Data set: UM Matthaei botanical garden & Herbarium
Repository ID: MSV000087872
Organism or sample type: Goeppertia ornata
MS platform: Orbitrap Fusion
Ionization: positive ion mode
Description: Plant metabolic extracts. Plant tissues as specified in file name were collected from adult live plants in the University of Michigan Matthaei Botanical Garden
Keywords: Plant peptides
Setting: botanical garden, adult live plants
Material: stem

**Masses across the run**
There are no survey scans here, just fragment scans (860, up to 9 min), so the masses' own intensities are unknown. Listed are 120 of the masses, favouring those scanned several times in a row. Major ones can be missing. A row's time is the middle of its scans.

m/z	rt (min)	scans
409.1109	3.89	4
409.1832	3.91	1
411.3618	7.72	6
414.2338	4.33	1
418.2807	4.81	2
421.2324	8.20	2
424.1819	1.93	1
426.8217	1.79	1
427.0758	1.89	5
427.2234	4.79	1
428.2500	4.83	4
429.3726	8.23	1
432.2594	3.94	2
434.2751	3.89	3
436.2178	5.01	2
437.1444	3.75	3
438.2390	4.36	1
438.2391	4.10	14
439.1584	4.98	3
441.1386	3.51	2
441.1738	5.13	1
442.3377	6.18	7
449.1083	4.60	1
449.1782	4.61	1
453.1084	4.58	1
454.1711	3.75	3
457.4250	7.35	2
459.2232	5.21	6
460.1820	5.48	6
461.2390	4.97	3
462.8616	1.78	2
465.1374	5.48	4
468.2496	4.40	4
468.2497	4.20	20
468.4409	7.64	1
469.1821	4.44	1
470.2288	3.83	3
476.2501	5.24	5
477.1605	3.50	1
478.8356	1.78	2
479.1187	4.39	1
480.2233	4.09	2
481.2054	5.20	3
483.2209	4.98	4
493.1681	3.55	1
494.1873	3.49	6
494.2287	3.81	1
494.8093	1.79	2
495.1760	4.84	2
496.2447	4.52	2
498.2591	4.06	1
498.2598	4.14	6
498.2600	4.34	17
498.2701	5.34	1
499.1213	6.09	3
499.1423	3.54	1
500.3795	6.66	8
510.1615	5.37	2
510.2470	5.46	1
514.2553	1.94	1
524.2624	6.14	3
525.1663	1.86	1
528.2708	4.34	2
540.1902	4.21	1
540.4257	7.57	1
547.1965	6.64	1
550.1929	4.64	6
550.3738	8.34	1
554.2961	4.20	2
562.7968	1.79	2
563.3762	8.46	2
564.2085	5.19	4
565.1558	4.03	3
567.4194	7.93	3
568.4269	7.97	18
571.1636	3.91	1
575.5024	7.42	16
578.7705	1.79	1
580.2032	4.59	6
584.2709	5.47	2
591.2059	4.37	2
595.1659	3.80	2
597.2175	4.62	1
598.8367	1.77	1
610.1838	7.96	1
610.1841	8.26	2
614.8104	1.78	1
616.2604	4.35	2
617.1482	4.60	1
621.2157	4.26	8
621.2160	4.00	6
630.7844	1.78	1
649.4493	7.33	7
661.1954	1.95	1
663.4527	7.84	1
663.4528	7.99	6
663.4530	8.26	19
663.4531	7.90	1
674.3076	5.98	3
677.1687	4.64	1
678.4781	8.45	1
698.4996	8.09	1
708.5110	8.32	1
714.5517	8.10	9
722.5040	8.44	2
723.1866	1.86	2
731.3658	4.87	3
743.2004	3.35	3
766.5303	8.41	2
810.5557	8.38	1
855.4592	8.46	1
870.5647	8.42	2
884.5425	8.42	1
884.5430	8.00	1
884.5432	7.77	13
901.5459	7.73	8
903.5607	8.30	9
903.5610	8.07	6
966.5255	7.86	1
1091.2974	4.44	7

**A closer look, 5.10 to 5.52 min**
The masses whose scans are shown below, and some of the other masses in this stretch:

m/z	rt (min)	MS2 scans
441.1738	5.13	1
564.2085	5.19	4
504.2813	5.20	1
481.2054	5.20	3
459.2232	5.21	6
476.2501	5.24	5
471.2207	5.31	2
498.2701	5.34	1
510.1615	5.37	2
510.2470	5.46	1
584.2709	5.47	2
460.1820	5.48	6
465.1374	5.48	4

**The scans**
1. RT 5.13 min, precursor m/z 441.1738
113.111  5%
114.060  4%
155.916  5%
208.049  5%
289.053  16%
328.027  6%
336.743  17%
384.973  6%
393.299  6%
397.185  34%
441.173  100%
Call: C19H30NaO10+; most likely C19H30O10 as [M+Na]+. No structure assigned. A better scan would help confirm this.
Peak formulas, by exact mass:
289.053: C9H14NaO9+ (loss of C10H16O)
397.185: C18H30NaO8+ (loss of CO2)
441.173: C19H30NaO10+ (precursor)
Candidates for C19H30O10 [M+Na]+, with the chance of each:
CC(C)C1=CC(OC2OC(COC(=O)CC(=O)O)C(O)C(O)C2O)C(C)(O)CC1 (0.15)
C=CC(C)(O)CCC=C(C)COC1OC(COC(=O)CC(=O)O)C(O)C(O)C1O (in silico) (0.04)
not listed (0.81)

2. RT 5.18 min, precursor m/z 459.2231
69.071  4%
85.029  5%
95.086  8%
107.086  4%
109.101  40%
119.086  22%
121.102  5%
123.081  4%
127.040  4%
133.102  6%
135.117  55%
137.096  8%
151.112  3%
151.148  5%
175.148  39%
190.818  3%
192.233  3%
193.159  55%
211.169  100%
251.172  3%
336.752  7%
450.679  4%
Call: Tentatively CC1=CC(=O)CC(C)(C)C1CCC(C)OC1OC(COC(=O)CC(=O)O)C(O)C(O)C1O or a related isomer (C22H34O10, [M+H]+). Likely class: Fatty Acyls.
Peak formulas, by exact mass:
85.029: C4H5O2+
95.086: C7H11+
107.086: C8H11+
109.101: C8H13+
119.086: C9H11+
121.102: C9H13+
123.081: C8H11O+
133.102: C10H13+
135.117: C10H15+
137.096: C9H13O+
151.148: C11H19+
175.148: C13H19+
193.159: C13H21O+
211.169: C13H23O2+

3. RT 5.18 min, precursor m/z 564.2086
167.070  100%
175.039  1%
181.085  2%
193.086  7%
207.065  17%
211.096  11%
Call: Formula candidates: C27H34NO12+, score 0.77. If right, neutral C27H30O12, [M+NH4]+. Assuming C27H34NO12+: assigned ions: 211.096 C11H15O4+, 207.065 C11H11O4+, 193.086 C11H13O3+, 167.070 C9H11O3+.

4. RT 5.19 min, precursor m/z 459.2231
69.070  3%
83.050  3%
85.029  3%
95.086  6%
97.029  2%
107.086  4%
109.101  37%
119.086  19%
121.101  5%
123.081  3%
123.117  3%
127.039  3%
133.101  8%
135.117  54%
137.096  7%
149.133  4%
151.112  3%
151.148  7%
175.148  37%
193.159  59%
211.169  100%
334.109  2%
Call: Tentatively CC1=CC(=O)CC(C)(C)C1CCC(C)OC1OC(COC(=O)CC(=O)O)C(O)C(O)C1O or a related isomer (C22H34O10, [M+H]+). Likely class: Fatty Acyls.
Peak formulas, by exact mass:
95.086: C7H11+
107.086: C8H11+
109.101: C8H13+
119.086: C9H11+
121.101: C9H13+
133.101: C10H13+
135.117: C10H15+
137.096: C9H13O+
149.133: C11H17+
151.148: C11H19+
175.148: C13H19+
193.159: C13H21O+
211.169: C13H23O2+

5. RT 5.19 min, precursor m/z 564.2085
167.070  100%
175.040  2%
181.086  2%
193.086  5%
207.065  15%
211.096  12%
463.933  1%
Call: Formula candidates: C27H34NO12+, score 0.77. If right, neutral C27H30O12, [M+NH4]+. Assuming C27H34NO12+: peaks explained: 211.096 C11H15O4+, 207.065 C11H11O4+, 193.086 C11H13O3+, 167.070 C9H11O3+.

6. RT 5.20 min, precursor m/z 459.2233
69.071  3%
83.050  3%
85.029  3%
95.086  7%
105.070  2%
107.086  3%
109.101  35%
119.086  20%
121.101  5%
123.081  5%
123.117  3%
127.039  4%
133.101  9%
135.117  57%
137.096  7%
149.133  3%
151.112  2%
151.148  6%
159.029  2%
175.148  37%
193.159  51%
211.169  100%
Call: Tentatively CC1=CC(=O)CC(C)(C)C1CCC(C)OC1OC(COC(=O)CC(=O)O)C(O)C(O)C1O or a related isomer (C22H34O10, [M+H]+). Likely class: Fatty Acyls.
Peak formulas, by exact mass:
95.086: C7H11+
109.101: C8H13+
119.086: C9H11+
121.101: C9H13+
123.081: C8H11O+
133.101: C10H13+
135.117: C10H15+
137.096: C9H13O+
151.148: C11H19+
175.148: C13H19+
193.159: C13H21O+
211.169: C13H23O2+

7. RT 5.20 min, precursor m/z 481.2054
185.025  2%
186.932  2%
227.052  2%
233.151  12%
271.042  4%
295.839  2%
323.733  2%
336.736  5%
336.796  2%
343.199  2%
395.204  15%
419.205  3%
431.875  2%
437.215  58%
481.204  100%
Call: Appears at about the same time as scan 2, and together they fit one molecule, C22H34O10, as [M+H]+ there and [M+Na]+ here. So this ion is probably C22H34NaO10+.
Peak formulas, by exact mass:
233.151: C13H22NaO2+
271.042: C9H12NaO8+
395.204: C19H32NaO7+ (loss of C3H2O3)
419.205: C21H32NaO7+ (loss of CH2O3)
437.215: C21H34NaO8+ (loss of CO2)
481.204: C22H34NaO10+ (precursor)
Candidates for C22H34O10 [M+Na]+, with the chance of each:
CC1=CC(=O)CC(C)(C)C1CCC(C)OC1OC(COC(=O)CC(=O)O)C(O)C(O)C1O (0.35)
not listed (0.65)

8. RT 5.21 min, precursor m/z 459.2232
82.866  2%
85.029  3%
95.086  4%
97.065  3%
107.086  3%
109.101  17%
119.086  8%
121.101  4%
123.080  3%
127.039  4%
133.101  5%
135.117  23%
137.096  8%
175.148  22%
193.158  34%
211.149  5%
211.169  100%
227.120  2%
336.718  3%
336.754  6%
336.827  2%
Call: Tentatively CC1=CC(=O)CC(C)(C)C1CCC(C)OC1OC(COC(=O)CC(=O)O)C(O)C(O)C1O or a related isomer (C22H34O10, [M+H]+). Likely class: Fatty Acyls.
Peak formulas, by exact mass:
109.101: C8H13+
119.086: C9H11+
127.039: C6H7O3+
133.101: C10H13+
135.117: C10H15+
137.096: C9H13O+
175.148: C13H19+
193.158: C13H21O+
211.149: C16H19+
211.169: C13H23O2+

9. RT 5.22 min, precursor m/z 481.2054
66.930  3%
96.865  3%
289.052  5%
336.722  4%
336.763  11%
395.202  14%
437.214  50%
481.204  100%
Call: Elutes with scan 2, and together they fit one molecule, C22H34O10, as [M+H]+ there and [M+Na]+ here. The ion is then C22H34NaO10+.
Peak formulas, by exact mass:
289.052: C9H14NaO9+ (loss of C13H20O)
395.202: C19H32NaO7+ (loss of C3H2O3)
437.214: C21H34NaO8+ (loss of CO2)
481.204: C22H34NaO10+ (precursor)
Candidates for C22H34O10 [M+Na]+, with the chance of each:
CC1=CC(=O)CC(C)(C)C1CCC(C)OC1OC(COC(=O)CC(=O)O)C(O)C(O)C1O (0.29)
not listed (0.71)

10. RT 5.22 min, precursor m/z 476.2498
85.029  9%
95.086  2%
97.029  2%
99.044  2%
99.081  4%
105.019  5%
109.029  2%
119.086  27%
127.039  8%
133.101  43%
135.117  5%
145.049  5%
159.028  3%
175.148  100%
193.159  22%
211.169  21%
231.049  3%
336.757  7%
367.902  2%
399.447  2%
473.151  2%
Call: Appears at about the same time as scan 2, and the two masses fit one molecule, C22H34O10, as [M+H]+ there and [M+NH4]+ here. So this ion is probably C22H38NO10+.
Peak formulas, by exact mass:
85.029: C4H5O2+
99.081: C6H11O+
105.019: C3H5O4+
119.086: C9H11+
127.039: C6H7O3+
133.101: C10H13+
135.117: C10H15+
145.049: C6H9O4+
175.148: C13H19+
193.159: C13H21O+
211.169: C13H23O2+
Candidates for C22H34O10 [M+NH4]+, with the chance of each:
CC1=CC(=O)CC(C)(C)C1CCC(C)OC1OC(COC(=O)CC(=O)O)C(O)C(O)C1O (0.38)
CC(=O)CCC1=C(C)CC(OC2OC(COC(=O)CC(=O)O)C(O)C(O)C2O)CC1(C)C (in silico) (0.04)
not listed (0.58)

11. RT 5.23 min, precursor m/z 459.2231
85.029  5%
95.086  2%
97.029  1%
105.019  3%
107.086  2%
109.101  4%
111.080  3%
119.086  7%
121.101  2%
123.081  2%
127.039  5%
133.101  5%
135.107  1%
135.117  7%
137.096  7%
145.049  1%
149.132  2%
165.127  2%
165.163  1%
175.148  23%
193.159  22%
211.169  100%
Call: Tentatively CC1=CC(=O)CC(C)(C)C1CCC(C)OC1OC(COC(=O)CC(=O)O)C(O)C(O)C1O or a related isomer (C22H34O10, [M+H]+). Likely class: Fatty Acyls.
Peak formulas, by exact mass:
85.029: C4H5O2+
119.086: C9H11+
127.039: C6H7O3+
133.101: C10H13+
135.117: C10H15+
137.096: C9H13O+
175.148: C13H19+
193.159: C13H21O+
211.169: C13H23O2+

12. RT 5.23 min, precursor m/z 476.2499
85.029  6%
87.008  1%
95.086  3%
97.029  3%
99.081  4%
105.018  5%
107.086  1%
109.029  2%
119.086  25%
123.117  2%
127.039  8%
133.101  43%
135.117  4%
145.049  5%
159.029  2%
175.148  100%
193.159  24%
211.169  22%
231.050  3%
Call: Comes out with scan 2, and the two masses fit one molecule, C22H34O10, as [M+H]+ there and [M+NH4]+ here. The ion is then C22H38NO10+.
Peak formulas, by exact mass:
85.029: C4H5O2+
99.081: C6H11O+
105.018: C3H5O4+
119.086: C9H11+
127.039: C6H7O3+
133.101: C10H13+
145.049: C6H9O4+
175.148: C13H19+
193.159: C13H21O+
211.169: C13H23O2+
Candidates for C22H34O10 [M+NH4]+, with the chance of each:
CC1=CC(=O)CC(C)(C)C1CCC(C)OC1OC(COC(=O)CC(=O)O)C(O)C(O)C1O (0.38)
CC(=O)CCC1=C(C)CC(OC2OC(COC(=O)CC(=O)O)C(O)C(O)C2O)CC1(C)C (in silico) (0.04)
not listed (0.58)

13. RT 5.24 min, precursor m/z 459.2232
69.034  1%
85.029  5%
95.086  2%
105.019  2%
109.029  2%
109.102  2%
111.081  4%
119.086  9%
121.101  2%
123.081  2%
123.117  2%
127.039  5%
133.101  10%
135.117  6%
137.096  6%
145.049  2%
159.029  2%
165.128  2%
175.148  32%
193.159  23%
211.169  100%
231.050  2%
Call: Tentatively CC1=CC(=O)CC(C)(C)C1CCC(C)OC1OC(COC(=O)CC(=O)O)C(O)C(O)C1O or a related isomer (C22H34O10, [M+H]+). Likely class: Fatty Acyls.
Peak formulas, by exact mass:
85.029: C4H5O2+
119.086: C9H11+
127.039: C6H7O3+
133.101: C10H13+
135.117: C10H15+
137.096: C9H13O+
175.148: C13H19+
193.159: C13H21O+
211.169: C13H23O2+

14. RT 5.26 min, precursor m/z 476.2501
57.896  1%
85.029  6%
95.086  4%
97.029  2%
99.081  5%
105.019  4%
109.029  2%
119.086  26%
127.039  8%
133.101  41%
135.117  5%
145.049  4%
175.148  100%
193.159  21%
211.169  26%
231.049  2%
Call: Elutes with scan 2, and together they fit one molecule, C22H34O10, as [M+H]+ there and [M+NH4]+ here. So this ion is probably C22H38NO10+.
Peak formulas, by exact mass:
85.029: C4H5O2+
99.081: C6H11O+
119.086: C9H11+
127.039: C6H7O3+
133.101: C10H13+
135.117: C10H15+
175.148: C13H19+
193.159: C13H21O+
211.169: C13H23O2+
Candidates for C22H34O10 [M+NH4]+, with the chance of each:
CC1=CC(=O)CC(C)(C)C1CCC(C)OC1OC(COC(=O)CC(=O)O)C(O)C(O)C1O (0.38)
CC(=O)CCC1=C(C)CC(OC2OC(COC(=O)CC(=O)O)C(O)C(O)C2O)CC1(C)C (in silico) (0.04)
not listed (0.58)

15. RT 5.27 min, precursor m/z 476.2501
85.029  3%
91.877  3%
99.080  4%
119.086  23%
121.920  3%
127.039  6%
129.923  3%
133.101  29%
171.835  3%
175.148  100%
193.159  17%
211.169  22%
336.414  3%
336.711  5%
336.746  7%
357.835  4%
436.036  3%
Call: Elutes with scan 2, and together they fit one molecule, C22H34O10, as [M+H]+ there and [M+NH4]+ here. So this ion is probably C22H38NO10+.
Peak formulas, by exact mass:
119.086: C9H11+
127.039: C6H7O3+
133.101: C10H13+
175.148: C13H19+
193.159: C13H21O+
211.169: C13H23O2+
Candidates for C22H34O10 [M+NH4]+, with the chance of each:
CC1=CC(=O)CC(C)(C)C1CCC(C)OC1OC(COC(=O)CC(=O)O)C(O)C(O)C1O (0.38)
CC(=O)CCC1=C(C)CC(OC2OC(COC(=O)CC(=O)O)C(O)C(O)C2O)CC1(C)C (in silico) (0.04)
not listed (0.58)

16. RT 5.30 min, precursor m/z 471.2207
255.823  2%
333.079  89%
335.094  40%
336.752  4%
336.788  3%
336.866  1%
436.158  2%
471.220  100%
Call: C21H36NaO10+; most likely C21H36O10 as [M+Na]+. No structure assigned. A better scan would help confirm this.
Peak formulas, by exact mass:
333.079: C11H18NaO10+ (loss of C10H18)
335.094: C11H20NaO10+ (loss of C10H16)
471.220: C21H36NaO10+ (precursor)

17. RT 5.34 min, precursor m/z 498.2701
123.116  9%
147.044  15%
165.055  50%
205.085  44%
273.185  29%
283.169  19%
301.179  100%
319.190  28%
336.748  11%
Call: C25H40NO9+; most likely C25H36O9 as [M+NH4]+. No structure assigned.
Peak formulas, by exact mass:
123.116: C9H15+
147.044: C9H7O2+
165.055: C9H9O3+
205.085: C12H13O3+
273.185: C18H25O2+
301.179: C19H25O3+ (loss of C6H15NO6)
319.190: C19H27O4+ (loss of C6H13NO5)

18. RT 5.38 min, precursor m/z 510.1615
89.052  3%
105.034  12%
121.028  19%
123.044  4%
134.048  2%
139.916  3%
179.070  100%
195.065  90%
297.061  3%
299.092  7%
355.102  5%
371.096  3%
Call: C23H28NO12+; most likely C23H24O12 as [M+NH4]+. No structure assigned. Likely class: Organooxygen compounds.
Peak formulas, by exact mass:
105.034: C7H5O+
121.028: C7H5O2+
123.044: C7H7O2+
179.070: C10H11O3+
195.065: C10H11O4+
299.092: C17H15O5+
355.102: C16H19O9+ (loss of C7H9NO3)

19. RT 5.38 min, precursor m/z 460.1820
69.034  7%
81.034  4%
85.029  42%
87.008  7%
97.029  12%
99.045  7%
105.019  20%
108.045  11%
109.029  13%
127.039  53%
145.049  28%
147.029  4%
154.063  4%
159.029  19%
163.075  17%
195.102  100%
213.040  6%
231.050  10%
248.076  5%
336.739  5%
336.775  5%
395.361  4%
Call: C20H30NO11+; most likely C20H26O11 as [M+NH4]+. No structure assigned.
Peak formulas, by exact mass:
69.034: C4H5O+
81.034: C5H5O+
85.029: C4H5O2+
87.008: C3H3O3+
97.029: C5H5O2+
99.045: C5H7O2+
105.019: C3H5O4+
109.029: C6H5O2+
127.039: C6H7O3+
145.049: C6H9O4+
159.029: C6H7O5+
163.075: C10H11O2+
195.102: C11H15O3+
213.040: C9H9O6+
231.050: C9H11O7+
248.076: C9H14NO7+
Candidates for C20H26O11 [M+NH4]+, with the chance of each:
C=CCc1cc(OC)c(OC2OC(COC(=O)CC(=O)O)C(O)C(O)C2O)c(OC)c1 (in silico) (0.11)
not listed (0.89)

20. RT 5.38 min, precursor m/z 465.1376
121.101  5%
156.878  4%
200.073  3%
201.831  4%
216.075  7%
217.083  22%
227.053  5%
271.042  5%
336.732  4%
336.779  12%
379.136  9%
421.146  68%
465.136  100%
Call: Elutes with scan 19, and together they fit one molecule, C20H26O11, as [M+NH4]+ there and [M+Na]+ here. The ion is then C20H26NaO11+.
Peak formulas, by exact mass:
121.101: C9H13+
216.075: C11H13NaO3+•
217.083: C11H14NaO3+
227.053: C8H12NaO6+
271.042: C9H12NaO8+ (loss of C11H14O3)
379.136: C17H24NaO8+ (loss of C3H2O3)
421.146: C19H26NaO9+ (loss of CO2)
465.136: C20H26NaO11+ (precursor)
Candidates for C20H26O11 [M+Na]+, with the chance of each:
CC=Cc1cc(OC)c(OC2OC(COC(=O)CC(=O)O)C(O)C(O)C2O)c(OC)c1 (in silico) (0.18)
not listed (0.82)

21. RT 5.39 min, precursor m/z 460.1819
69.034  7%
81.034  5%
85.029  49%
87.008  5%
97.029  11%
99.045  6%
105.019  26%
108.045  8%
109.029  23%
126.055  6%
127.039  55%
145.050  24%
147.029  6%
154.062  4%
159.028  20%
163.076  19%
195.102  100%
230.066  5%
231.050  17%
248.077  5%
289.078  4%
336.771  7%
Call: C20H30NO11+; most likely C20H26O11 as [M+NH4]+. No structure assigned.
Peak formulas, by exact mass:
69.034: C4H5O+
81.034: C5H5O+
85.029: C4H5O2+
87.008: C3H3O3+
97.029: C5H5O2+
99.045: C5H7O2+
105.019: C3H5O4+
109.029: C6H5O2+
127.039: C6H7O3+
145.050: C6H9O4+
147.029: C5H7O5+
159.028: C6H7O5+
163.076: C10H11O2+
195.102: C11H15O3+
230.066: C9H12NO6+
231.050: C9H11O7+
248.077: C9H14NO7+
Candidates for C20H26O11 [M+NH4]+, with the chance of each:
C=CCc1cc(OC)c(OC2OC(COC(=O)CC(=O)O)C(O)C(O)C2O)c(OC)c1 (in silico) (0.11)
not listed (0.89)

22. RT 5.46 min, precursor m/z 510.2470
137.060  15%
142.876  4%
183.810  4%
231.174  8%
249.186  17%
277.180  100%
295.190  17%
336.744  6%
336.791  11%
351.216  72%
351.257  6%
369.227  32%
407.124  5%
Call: Neutral losses: C2H8NO4P to 369.227. Formula candidates: C29H36NO7+, score 0.22; C27H37NNaO7+, score 0.09.

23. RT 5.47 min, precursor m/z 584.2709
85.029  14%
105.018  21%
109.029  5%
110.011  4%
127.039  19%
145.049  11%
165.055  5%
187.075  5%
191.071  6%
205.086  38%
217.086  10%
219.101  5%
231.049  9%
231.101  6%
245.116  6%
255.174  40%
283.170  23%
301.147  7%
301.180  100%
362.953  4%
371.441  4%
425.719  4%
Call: C28H42NO12+; most likely C28H38O12 as [M+NH4]+. No structure assigned. Likely class: Prenol lipids.
Peak formulas, by exact mass:
85.029: C4H5O2+
105.018: C3H5O4+
109.029: C6H5O2+
127.039: C6H7O3+
145.049: C6H9O4+
165.055: C9H9O3+
187.075: C12H11O2+
191.071: C11H11O3+
205.086: C12H13O3+
217.086: C13H13O3+
219.101: C13H15O3+
231.049: C9H11O7+
231.101: C14H15O3+
255.174: C18H23O+
283.170: C19H23O2+
301.180: C19H25O3+

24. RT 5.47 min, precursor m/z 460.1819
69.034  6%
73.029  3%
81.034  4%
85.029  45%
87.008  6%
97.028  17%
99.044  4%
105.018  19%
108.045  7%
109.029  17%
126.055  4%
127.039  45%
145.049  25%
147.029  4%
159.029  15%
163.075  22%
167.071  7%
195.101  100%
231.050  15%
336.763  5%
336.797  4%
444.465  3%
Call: C20H30NO11+; most likely C20H26O11 as [M+NH4]+. No structure assigned.
Peak formulas, by exact mass:
69.034: C4H5O+
85.029: C4H5O2+
87.008: C3H3O3+
97.028: C5H5O2+
99.044: C5H7O2+
105.018: C3H5O4+
109.029: C6H5O2+
127.039: C6H7O3+
145.049: C6H9O4+
159.029: C6H7O5+
163.075: C10H11O2+
167.071: C9H11O3+
195.101: C11H15O3+
231.050: C9H11O7+
Candidates for C20H26O11 [M+NH4]+, with the chance of each:
C=CCc1cc(OC)c(OC2OC(COC(=O)CC(=O)O)C(O)C(O)C2O)c(OC)c1 (in silico) (0.11)
not listed (0.89)

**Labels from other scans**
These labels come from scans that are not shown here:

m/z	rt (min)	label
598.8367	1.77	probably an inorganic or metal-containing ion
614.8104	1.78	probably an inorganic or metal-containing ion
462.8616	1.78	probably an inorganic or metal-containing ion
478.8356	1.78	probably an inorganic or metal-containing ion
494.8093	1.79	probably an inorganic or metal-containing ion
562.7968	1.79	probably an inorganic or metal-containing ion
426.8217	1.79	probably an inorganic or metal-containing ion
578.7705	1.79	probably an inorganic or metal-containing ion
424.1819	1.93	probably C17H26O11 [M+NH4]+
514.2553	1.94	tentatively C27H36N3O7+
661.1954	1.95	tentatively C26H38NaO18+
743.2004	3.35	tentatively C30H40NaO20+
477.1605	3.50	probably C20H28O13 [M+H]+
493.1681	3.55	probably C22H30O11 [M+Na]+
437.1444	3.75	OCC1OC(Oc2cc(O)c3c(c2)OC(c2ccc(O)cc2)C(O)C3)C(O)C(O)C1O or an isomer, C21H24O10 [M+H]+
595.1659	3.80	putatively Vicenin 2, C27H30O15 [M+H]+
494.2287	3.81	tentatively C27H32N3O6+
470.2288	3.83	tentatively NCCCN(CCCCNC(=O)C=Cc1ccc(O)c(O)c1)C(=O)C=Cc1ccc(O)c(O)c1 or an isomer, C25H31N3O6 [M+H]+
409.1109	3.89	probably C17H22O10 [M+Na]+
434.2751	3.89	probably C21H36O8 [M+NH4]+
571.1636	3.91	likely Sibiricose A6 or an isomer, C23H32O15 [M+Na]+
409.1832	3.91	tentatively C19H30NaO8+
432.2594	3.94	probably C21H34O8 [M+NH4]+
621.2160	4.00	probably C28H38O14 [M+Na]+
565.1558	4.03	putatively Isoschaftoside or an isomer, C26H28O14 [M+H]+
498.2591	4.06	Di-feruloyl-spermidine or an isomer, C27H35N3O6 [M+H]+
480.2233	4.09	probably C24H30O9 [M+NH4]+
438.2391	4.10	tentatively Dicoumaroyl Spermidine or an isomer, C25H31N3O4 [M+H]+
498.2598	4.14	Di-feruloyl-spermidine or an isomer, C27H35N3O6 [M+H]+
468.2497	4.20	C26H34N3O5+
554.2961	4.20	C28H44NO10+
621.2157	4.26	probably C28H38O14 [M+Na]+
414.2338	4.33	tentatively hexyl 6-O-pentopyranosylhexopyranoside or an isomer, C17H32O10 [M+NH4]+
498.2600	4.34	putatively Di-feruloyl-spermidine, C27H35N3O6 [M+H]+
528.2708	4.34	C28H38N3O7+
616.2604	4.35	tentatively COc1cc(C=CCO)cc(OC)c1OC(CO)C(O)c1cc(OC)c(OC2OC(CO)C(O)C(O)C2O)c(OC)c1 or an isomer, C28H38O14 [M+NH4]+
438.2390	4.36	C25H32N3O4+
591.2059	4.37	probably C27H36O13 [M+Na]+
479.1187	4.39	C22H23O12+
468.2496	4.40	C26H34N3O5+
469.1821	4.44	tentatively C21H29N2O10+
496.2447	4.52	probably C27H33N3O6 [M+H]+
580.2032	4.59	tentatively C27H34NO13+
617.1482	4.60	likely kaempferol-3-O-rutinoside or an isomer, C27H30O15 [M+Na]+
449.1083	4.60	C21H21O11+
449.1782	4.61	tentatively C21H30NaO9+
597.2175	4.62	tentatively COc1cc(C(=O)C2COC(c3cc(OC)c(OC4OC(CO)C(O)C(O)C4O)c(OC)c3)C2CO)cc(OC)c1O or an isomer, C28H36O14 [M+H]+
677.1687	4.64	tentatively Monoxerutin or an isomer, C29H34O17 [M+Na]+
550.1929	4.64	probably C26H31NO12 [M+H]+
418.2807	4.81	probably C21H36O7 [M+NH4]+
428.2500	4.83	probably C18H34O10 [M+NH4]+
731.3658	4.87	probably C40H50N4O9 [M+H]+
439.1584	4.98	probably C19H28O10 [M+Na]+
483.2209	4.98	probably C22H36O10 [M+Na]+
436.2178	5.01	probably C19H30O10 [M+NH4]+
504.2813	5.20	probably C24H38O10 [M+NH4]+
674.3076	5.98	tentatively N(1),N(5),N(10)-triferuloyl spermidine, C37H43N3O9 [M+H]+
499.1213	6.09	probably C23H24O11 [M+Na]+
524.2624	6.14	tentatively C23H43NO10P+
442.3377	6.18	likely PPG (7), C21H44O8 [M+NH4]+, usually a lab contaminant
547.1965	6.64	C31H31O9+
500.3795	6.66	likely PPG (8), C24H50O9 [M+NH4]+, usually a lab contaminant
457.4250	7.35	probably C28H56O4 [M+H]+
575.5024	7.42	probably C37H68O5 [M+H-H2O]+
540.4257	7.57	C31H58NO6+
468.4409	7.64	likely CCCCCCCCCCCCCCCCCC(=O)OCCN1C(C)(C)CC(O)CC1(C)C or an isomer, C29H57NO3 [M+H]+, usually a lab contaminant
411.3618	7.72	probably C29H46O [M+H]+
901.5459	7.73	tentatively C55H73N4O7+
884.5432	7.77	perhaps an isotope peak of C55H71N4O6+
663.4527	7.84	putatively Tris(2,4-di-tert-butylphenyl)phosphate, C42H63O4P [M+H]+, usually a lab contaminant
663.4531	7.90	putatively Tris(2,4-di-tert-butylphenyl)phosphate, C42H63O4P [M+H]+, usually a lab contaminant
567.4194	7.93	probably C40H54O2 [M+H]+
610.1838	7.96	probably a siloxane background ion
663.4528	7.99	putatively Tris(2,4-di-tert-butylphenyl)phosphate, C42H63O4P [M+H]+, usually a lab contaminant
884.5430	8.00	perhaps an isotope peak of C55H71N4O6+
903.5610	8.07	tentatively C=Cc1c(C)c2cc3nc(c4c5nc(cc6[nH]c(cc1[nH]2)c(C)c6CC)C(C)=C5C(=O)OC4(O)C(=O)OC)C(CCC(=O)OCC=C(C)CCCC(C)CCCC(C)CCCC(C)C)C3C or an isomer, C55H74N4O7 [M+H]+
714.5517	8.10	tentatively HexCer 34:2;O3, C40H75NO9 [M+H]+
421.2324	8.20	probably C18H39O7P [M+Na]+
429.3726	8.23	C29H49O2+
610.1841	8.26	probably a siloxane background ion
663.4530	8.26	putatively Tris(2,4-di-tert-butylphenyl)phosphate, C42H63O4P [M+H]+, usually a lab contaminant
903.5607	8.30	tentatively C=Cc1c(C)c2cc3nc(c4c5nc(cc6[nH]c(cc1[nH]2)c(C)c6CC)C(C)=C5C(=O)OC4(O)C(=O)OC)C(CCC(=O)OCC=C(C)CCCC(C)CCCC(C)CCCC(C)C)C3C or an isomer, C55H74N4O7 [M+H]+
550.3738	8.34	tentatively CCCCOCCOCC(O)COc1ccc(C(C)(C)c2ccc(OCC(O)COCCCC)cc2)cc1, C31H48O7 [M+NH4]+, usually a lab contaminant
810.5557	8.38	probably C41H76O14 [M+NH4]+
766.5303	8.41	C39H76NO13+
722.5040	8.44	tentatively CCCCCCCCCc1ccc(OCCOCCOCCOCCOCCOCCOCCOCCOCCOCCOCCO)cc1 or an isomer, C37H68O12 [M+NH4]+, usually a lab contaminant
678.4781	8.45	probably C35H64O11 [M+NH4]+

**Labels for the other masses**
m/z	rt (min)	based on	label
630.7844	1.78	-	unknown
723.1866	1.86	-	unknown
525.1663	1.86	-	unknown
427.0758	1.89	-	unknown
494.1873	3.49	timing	probably [M+NH4]+ of the molecule that gives 477.1605 (C20H28O13)
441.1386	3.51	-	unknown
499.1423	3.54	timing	probably [M+Na]+ of the molecule that gives 477.1605 (C20H28O13)
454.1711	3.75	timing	probably [M+NH4]+ of the molecule that gives 437.1444 (C21H24O10)
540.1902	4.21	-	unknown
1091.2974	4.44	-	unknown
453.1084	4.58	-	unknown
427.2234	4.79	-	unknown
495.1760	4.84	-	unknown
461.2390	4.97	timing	probably [M+H]+ of the molecule that gives 483.2209 (C22H36O10)
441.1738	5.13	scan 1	probably C19H30O10 [M+Na]+
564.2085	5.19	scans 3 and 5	unknown
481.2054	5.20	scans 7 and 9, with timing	probably [M+Na]+ of the molecule that gives 459.2232 (C22H34O10)
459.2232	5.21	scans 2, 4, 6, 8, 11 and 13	tentatively CC1=CC(=O)CC(C)(C)C1CCC(C)OC1OC(COC(=O)CC(=O)O)C(O)C(O)C1O or an isomer, C22H34O10 [M+H]+
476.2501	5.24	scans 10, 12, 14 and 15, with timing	probably [M+NH4]+ of the molecule that gives 459.2232 (C22H34O10)
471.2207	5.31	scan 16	probably C21H36O10 [M+Na]+
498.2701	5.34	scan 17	probably C25H36O9 [M+NH4]+
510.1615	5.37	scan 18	probably C23H24O12 [M+NH4]+
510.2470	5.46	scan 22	unknown
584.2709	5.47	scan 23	probably C28H38O12 [M+NH4]+
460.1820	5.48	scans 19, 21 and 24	probably C20H26O11 [M+NH4]+
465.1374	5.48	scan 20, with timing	probably [M+Na]+ of the molecule that gives 460.1820 (C20H26O11)
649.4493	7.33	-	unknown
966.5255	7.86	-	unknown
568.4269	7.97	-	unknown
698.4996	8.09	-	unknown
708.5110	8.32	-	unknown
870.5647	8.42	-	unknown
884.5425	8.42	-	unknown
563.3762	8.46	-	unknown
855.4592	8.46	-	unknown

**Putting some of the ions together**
- At 3.50 min, 3 masses probably come from one molecule, C20H28O13: 477.1605 [M+H]+, 499.1423 [M+Na]+ and 494.1873 [M+NH4]+.
- At 3.75 min, 2 masses probably come from one molecule, OCC1OC(Oc2cc(O)c3c(c2)OC(c2ccc(O)cc2)C(O)C3)C(O)C(O)C1O or an isomer (C21H24O10): 437.1444 [M+H]+ and 454.1711 [M+NH4]+.
- At 4.98 min, 2 masses probably come from one molecule, C22H36O10: 483.2209 [M+Na]+ and 461.2390 [M+H]+.
- At 5.21 min, 3 masses probably come from one molecule, tentatively CC1=CC(=O)CC(C)(C)C1CCC(C)OC1OC(COC(=O)CC(=O)O)C(O)C(O)C1O or an isomer (C22H34O10): 459.2232 [M+H]+, 481.2054 [M+Na]+ and 476.2501 [M+NH4]+.
- At 5.48 min, 2 masses probably come from one molecule, C20H26O11: 460.1820 [M+NH4]+ and 465.1374 [M+Na]+.